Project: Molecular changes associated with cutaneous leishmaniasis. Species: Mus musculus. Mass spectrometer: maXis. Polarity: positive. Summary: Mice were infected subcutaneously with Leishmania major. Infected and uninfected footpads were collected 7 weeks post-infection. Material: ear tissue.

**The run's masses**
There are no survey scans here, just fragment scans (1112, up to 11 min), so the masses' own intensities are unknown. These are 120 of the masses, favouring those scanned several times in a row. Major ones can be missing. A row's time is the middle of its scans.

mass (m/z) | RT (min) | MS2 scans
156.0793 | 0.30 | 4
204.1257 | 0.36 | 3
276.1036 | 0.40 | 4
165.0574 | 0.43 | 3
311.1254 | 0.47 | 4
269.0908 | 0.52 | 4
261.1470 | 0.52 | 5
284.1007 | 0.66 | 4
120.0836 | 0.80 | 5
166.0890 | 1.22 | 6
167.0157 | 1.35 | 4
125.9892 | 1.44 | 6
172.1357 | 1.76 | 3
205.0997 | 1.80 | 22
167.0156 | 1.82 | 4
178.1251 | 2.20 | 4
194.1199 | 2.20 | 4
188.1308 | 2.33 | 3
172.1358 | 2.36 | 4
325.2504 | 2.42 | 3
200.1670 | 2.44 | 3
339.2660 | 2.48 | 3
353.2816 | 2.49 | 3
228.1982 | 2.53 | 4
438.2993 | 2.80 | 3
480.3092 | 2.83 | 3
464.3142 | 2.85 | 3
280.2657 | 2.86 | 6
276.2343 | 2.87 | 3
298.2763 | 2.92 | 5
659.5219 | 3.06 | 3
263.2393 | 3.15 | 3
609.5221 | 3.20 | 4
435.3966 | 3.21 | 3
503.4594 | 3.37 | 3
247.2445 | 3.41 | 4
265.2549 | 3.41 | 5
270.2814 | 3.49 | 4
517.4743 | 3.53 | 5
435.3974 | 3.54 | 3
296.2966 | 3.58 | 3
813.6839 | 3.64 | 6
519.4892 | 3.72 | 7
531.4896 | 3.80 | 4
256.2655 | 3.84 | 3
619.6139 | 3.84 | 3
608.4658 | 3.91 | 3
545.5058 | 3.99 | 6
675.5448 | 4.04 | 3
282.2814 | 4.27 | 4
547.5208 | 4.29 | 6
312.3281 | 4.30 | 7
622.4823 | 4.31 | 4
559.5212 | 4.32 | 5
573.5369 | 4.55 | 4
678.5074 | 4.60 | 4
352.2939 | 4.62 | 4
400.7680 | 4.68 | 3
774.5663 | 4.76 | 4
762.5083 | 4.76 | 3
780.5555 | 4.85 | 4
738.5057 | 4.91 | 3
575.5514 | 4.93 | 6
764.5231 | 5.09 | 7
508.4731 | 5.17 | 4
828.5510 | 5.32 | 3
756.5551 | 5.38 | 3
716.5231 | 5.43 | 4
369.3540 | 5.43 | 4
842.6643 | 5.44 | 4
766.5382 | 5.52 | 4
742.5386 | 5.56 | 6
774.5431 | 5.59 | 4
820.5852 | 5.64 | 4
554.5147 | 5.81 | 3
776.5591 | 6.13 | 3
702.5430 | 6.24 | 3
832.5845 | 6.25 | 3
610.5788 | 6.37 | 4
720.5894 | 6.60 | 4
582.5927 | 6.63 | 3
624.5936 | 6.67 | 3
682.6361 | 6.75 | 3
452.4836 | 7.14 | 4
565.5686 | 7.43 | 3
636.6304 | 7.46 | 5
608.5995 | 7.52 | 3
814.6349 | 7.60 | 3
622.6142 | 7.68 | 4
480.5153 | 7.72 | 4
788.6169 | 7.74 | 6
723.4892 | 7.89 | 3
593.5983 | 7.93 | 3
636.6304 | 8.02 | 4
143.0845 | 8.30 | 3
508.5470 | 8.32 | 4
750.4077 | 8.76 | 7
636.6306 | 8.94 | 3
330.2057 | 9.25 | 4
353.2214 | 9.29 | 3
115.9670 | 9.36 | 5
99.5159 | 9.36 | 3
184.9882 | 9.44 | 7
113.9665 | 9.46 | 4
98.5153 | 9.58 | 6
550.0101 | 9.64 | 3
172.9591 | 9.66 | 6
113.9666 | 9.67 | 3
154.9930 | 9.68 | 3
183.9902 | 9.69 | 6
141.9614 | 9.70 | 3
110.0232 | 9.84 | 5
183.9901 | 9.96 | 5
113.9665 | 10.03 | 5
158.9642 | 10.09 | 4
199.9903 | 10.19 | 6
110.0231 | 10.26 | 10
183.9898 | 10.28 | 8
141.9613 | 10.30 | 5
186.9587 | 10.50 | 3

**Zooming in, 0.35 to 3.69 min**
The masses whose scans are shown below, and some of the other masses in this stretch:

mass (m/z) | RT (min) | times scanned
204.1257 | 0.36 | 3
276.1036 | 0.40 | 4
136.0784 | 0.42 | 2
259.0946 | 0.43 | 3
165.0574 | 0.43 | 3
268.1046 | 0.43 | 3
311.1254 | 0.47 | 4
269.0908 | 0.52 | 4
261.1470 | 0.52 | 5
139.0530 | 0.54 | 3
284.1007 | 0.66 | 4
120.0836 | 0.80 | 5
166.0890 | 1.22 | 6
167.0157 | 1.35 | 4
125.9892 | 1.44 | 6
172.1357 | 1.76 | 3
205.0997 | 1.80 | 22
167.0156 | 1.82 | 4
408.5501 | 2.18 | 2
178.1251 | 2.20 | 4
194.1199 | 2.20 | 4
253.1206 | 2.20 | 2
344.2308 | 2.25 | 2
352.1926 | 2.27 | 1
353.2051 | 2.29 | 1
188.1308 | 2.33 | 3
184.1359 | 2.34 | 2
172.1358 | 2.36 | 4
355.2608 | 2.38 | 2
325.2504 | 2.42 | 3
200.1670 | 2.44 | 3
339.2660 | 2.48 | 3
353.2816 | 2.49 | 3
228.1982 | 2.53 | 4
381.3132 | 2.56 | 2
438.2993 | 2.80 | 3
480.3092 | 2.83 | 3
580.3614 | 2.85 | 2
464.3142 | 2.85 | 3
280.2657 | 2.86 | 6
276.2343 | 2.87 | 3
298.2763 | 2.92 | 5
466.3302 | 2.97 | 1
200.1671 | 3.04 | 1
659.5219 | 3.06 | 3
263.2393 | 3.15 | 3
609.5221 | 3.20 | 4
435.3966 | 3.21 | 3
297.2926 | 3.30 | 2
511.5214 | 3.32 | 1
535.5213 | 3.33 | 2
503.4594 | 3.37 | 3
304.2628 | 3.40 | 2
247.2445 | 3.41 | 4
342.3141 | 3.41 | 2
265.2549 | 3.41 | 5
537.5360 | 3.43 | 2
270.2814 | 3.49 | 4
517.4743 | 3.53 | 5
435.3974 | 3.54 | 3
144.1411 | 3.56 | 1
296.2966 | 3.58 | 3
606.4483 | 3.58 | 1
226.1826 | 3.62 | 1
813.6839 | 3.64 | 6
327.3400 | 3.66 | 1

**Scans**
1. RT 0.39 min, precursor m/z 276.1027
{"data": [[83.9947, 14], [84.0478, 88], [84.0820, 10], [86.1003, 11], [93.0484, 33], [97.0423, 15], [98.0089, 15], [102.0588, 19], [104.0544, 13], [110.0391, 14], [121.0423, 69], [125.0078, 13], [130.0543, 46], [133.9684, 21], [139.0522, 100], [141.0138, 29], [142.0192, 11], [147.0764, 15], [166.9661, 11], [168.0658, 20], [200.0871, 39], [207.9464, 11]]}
By mass alone: 84.0820 C5H10N+.

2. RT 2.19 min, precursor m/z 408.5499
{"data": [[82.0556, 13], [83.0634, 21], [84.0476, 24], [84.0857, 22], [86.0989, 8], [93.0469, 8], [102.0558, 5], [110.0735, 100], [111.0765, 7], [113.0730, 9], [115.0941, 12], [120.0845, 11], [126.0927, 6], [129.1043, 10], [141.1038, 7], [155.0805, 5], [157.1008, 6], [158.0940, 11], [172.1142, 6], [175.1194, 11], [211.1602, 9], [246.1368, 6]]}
By mass alone: 141.1038 C7H13N2O+, 126.0927 C7H12NO+, 102.0558 C4H8NO2+.

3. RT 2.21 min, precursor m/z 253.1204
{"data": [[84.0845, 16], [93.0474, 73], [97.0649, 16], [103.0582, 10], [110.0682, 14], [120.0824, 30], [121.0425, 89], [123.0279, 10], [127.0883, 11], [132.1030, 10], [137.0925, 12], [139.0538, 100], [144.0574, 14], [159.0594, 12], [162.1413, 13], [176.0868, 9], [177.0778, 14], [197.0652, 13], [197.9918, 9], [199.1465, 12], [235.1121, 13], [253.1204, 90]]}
Formula candidates: C9H21N2O4S+, score 0.51. Top candidate: [M+H]+ of C9H20N2O4S. If C9H21N2O4S+: fragment formulas: 235.1121 C9H19N2O3S+, 159.0594 C6H11N2OS+, 139.0538 C3H11N2O2S+, 137.0925 C4H13N2O3+, 132.1030 C6H14NO2+, 127.0883 C6H11N2O+, 123.0279 C7H7S+, 121.0425 C3H9N2OS+, 120.0824 C8H10N+, 103.0582 C5H11S+, 97.0649 C6H9O+, 93.0474 C2H9N2S+.

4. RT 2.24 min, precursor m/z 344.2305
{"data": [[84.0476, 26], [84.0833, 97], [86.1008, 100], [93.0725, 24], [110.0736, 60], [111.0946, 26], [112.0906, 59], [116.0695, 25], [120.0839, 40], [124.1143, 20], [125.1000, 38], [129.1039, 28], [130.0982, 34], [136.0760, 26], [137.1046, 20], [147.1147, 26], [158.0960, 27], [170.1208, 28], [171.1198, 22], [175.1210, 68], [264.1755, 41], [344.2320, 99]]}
By mass alone: 129.1039 C6H13N2O+, 116.0695 C5H10NO2+.

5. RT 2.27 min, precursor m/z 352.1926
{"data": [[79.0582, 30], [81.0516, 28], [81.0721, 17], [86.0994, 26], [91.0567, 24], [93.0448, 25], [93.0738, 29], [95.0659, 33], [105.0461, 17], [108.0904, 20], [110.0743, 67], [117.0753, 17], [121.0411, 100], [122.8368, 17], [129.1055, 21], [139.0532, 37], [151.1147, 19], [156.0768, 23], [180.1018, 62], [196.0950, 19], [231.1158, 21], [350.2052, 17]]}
Unassigned.

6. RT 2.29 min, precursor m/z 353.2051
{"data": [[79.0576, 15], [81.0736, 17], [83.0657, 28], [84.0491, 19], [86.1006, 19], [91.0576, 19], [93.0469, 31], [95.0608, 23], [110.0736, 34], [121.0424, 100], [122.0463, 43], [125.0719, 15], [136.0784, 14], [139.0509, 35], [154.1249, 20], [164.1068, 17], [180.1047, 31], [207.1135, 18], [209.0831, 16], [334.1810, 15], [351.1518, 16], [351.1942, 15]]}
By mass alone: 95.0608 C5H7N2+.

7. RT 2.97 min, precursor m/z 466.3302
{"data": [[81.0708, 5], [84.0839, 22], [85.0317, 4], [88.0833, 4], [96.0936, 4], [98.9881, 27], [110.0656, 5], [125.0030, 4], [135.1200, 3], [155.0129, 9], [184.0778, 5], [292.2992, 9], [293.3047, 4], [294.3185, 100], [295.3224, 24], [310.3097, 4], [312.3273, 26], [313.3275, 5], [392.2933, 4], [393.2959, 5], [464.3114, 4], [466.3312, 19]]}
Likely formula C23H48NO6P ([M+H]+, ion C23H49NO6P+).
Peak assignments:
  81.0708 C6H9+
  292.2992 C20H38N+
  294.3185 C20H40N+
  312.3273 C20H42NO+
  392.2933 C20H43NO4P+ loss of C3H6O2
  466.3312 precursor
Possible structures for C23H48NO6P [M+H]+ (probability):
  CCCCCCCCC=CCCCCCCCCNCCOP(=O)(O)OCC(O)CO (in silico) (9%)
  none of these (91%)

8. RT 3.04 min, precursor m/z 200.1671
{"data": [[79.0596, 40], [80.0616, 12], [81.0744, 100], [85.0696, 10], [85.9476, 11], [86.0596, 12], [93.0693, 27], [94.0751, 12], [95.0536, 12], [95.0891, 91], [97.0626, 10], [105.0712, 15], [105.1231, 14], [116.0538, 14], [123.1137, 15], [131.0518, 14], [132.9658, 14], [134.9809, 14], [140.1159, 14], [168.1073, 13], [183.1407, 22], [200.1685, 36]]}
Neutral losses: NH3 to 183.1407.

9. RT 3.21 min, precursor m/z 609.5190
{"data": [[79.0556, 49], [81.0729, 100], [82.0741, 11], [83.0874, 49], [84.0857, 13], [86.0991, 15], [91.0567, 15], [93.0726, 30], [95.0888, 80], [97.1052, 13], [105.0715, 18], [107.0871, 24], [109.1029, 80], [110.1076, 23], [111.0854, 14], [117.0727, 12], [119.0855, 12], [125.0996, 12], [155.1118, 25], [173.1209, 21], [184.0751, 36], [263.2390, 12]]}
By mass alone: 107.0871 C8H11+, 79.0556 C6H7+.

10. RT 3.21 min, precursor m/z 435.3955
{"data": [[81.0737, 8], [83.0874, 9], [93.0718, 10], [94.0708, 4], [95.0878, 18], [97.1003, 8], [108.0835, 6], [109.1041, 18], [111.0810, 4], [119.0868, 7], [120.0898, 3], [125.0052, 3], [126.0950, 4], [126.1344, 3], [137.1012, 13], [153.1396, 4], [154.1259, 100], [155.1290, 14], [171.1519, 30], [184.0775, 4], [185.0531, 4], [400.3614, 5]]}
Best ion formula, uncertain: C27H51N2O2+. Some main peaks are unassigned, so the spectrum may be mixed.

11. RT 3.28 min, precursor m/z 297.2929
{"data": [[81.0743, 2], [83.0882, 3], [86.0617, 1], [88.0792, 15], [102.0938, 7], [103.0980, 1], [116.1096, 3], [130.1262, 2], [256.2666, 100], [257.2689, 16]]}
Best ion formula, uncertain: C18H37N2O+. A better scan would help confirm this. Some main peaks are unassigned, so the spectrum may be mixed.

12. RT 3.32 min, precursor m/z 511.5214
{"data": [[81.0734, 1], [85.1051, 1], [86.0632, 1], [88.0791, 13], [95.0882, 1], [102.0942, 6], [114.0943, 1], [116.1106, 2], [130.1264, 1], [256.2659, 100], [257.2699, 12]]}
Best ion formula, uncertain: C32H67N2O2+. A better scan would help confirm this.
Peak assignments:
  256.2659 C16H34NO+

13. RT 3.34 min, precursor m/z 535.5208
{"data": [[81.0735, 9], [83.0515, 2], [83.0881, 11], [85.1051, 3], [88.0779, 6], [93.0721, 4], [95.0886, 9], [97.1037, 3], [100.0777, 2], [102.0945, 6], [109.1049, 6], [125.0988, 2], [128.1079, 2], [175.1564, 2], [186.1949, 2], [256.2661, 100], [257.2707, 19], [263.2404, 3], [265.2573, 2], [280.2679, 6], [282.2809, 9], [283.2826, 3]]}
Formula candidates: C34H67N2O2+, score 0.21.

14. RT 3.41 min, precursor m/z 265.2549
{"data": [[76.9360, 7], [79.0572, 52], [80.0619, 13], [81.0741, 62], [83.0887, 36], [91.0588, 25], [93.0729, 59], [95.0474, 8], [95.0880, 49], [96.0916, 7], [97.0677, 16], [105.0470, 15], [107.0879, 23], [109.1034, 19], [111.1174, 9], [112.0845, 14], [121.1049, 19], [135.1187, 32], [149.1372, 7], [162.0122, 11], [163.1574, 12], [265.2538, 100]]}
Ion formula C18H33O+; adduct and structure open. Some main peaks are unassigned, so the spectrum may be mixed.

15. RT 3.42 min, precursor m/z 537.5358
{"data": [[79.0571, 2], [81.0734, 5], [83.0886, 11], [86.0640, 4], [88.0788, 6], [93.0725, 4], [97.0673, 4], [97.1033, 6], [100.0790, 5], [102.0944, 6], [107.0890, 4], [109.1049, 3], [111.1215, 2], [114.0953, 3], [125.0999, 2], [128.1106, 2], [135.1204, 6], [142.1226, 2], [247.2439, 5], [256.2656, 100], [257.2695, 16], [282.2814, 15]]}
Formula candidates: C34H69N2O2+, score 0.27.

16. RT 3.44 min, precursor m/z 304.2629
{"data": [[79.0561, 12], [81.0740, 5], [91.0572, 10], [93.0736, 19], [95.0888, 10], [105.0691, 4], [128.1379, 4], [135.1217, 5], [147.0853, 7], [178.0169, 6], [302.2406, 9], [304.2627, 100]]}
Best ion formula, uncertain: C20H34NO+.

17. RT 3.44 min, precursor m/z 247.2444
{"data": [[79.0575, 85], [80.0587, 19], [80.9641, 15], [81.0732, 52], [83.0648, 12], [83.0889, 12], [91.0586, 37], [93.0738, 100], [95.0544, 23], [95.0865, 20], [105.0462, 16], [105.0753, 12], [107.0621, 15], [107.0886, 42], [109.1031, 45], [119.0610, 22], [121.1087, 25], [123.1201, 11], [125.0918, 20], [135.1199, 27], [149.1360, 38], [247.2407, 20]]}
Best ion formula, uncertain: C18H31+. A better scan would help confirm this. Some main peaks are unassigned, so the spectrum may be mixed.

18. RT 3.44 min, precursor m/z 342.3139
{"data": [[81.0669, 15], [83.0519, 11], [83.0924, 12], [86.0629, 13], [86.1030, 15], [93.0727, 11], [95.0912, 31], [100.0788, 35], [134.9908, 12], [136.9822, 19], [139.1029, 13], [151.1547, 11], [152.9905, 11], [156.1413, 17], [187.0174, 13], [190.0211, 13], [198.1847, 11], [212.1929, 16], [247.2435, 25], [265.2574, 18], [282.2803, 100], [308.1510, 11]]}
Unknown.

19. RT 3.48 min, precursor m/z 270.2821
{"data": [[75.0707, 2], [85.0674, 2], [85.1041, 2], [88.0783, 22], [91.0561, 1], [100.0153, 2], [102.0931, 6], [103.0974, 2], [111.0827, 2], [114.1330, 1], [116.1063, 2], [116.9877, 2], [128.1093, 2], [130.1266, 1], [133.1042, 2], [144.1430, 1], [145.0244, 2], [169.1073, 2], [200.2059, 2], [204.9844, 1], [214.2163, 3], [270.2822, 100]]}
Best ion formula, uncertain: C17H36NO+. Possibly formed in the source.

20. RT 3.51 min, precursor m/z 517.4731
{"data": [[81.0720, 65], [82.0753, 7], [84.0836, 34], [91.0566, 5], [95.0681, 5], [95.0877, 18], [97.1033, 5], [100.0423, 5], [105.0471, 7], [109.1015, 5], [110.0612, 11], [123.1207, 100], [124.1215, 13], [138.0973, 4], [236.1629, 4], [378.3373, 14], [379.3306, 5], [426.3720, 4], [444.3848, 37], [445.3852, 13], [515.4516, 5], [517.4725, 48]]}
Best ion formula, uncertain: C33H61N2O2+. Some main peaks are unassigned, so the spectrum may be mixed.

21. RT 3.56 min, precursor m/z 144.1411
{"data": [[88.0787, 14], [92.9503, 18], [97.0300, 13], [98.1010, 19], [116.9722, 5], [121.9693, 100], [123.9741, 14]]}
Likely inorganic or metal-containing ion. A better scan would help confirm this.

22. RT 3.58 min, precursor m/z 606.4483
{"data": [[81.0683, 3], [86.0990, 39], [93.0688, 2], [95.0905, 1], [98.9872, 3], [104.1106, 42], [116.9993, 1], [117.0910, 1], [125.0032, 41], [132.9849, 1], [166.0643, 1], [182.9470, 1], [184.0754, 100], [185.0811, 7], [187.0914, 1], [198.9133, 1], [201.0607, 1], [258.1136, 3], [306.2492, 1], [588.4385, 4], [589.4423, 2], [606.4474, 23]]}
Likely the lipid LPC 24:1 (C32H64NO7P, [M+H]+).
Peak assignments:
  588.4385 C32H63NO6P+ loss of H2O
  606.4474 precursor

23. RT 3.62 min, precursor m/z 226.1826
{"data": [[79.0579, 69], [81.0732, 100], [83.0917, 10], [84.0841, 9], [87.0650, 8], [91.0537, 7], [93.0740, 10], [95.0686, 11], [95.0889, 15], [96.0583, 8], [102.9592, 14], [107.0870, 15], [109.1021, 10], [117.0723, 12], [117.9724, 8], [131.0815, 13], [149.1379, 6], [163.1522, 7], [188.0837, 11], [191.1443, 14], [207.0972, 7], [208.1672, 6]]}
Ion formula C13H24NO2+; adduct and structure open. A better scan would help confirm this. Some main peaks are unassigned, so the spectrum may be mixed.

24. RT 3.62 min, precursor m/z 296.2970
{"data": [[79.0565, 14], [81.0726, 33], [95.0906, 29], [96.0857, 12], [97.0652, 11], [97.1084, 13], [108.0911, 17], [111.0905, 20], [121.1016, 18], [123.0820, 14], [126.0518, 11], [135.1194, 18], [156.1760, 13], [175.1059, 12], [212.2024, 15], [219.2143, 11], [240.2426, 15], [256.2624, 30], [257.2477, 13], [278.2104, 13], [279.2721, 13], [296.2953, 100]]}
Best ion formula, uncertain: C19H38NO+. A better scan would help confirm this.

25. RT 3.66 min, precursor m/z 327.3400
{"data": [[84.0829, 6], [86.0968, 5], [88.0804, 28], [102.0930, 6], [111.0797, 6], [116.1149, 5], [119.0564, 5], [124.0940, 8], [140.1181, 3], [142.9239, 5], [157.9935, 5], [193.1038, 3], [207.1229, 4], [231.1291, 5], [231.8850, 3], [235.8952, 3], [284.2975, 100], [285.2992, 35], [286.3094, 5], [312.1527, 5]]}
Best ion formula, uncertain: C20H43N2O+. A better scan would help confirm this.
Peak assignments:
  86.0968 C5H12N+
  102.0930 C5H12NO+
  111.0797 C7H11O+
  284.2975 C18H38NO+ loss of C2H5N
  286.3094 C18H40NO+ loss of C2H3N

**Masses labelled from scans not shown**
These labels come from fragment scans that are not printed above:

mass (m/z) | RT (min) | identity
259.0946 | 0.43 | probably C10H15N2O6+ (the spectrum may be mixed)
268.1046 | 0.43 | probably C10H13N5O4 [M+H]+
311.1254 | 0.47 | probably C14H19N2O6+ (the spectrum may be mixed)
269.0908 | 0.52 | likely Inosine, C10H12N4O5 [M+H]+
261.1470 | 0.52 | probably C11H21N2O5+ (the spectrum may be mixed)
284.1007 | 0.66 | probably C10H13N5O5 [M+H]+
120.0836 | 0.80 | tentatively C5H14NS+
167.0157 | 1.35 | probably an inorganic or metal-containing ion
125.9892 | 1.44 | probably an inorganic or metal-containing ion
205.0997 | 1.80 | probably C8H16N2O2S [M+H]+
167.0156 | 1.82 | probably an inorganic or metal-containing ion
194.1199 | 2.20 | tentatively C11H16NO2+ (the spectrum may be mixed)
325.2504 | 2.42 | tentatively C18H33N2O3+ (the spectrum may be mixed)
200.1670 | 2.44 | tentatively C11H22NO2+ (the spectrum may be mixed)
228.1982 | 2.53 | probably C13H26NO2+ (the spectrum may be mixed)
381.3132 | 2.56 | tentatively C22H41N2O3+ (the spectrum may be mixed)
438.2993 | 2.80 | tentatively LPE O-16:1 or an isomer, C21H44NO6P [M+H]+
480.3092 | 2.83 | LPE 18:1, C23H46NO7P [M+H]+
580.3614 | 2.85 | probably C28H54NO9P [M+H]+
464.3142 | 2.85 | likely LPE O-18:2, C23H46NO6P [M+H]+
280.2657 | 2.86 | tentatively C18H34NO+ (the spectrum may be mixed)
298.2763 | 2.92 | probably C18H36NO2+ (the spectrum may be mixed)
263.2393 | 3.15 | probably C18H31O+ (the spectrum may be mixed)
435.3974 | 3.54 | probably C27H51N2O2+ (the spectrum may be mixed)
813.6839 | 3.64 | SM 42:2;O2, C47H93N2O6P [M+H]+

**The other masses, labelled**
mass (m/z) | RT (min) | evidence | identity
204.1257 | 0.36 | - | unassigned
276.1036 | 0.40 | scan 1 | unassigned
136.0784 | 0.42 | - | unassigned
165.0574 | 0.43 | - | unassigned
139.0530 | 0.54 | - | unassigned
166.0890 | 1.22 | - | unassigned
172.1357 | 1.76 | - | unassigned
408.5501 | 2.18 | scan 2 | unassigned
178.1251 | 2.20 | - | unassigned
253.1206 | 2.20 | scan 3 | unassigned
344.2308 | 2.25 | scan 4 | unassigned
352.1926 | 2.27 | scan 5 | unassigned
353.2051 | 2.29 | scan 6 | unassigned
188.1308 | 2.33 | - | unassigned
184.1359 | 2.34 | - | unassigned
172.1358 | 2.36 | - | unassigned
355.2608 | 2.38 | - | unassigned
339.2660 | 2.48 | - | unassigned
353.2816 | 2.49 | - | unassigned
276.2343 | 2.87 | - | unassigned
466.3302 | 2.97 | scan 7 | probably C23H48NO6P [M+H]+
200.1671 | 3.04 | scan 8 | unassigned
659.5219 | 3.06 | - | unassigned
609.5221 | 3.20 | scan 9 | unassigned
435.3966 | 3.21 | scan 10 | tentatively C27H51N2O2+ (the spectrum may be mixed)
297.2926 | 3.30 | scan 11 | tentatively C18H37N2O+ (the spectrum may be mixed)
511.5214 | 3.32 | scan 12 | tentatively C32H67N2O2+
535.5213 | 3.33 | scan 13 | unassigned
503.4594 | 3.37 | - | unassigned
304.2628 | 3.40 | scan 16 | tentatively C20H34NO+
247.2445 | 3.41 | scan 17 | tentatively C18H31+ (the spectrum may be mixed)
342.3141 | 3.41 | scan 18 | unassigned
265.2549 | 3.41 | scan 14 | probably C18H33O+ (the spectrum may be mixed)
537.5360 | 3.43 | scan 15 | unassigned
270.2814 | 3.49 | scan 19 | tentatively C17H36NO+
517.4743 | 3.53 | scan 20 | tentatively C33H61N2O2+ (the spectrum may be mixed)
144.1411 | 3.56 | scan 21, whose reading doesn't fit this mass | unassigned
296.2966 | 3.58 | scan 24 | tentatively C19H38NO+
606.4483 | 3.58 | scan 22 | likely LPC 24:1, C32H64NO7P [M+H]+
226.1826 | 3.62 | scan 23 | probably C13H24NO2+ (the spectrum may be mixed)
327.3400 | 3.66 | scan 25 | tentatively C20H43N2O+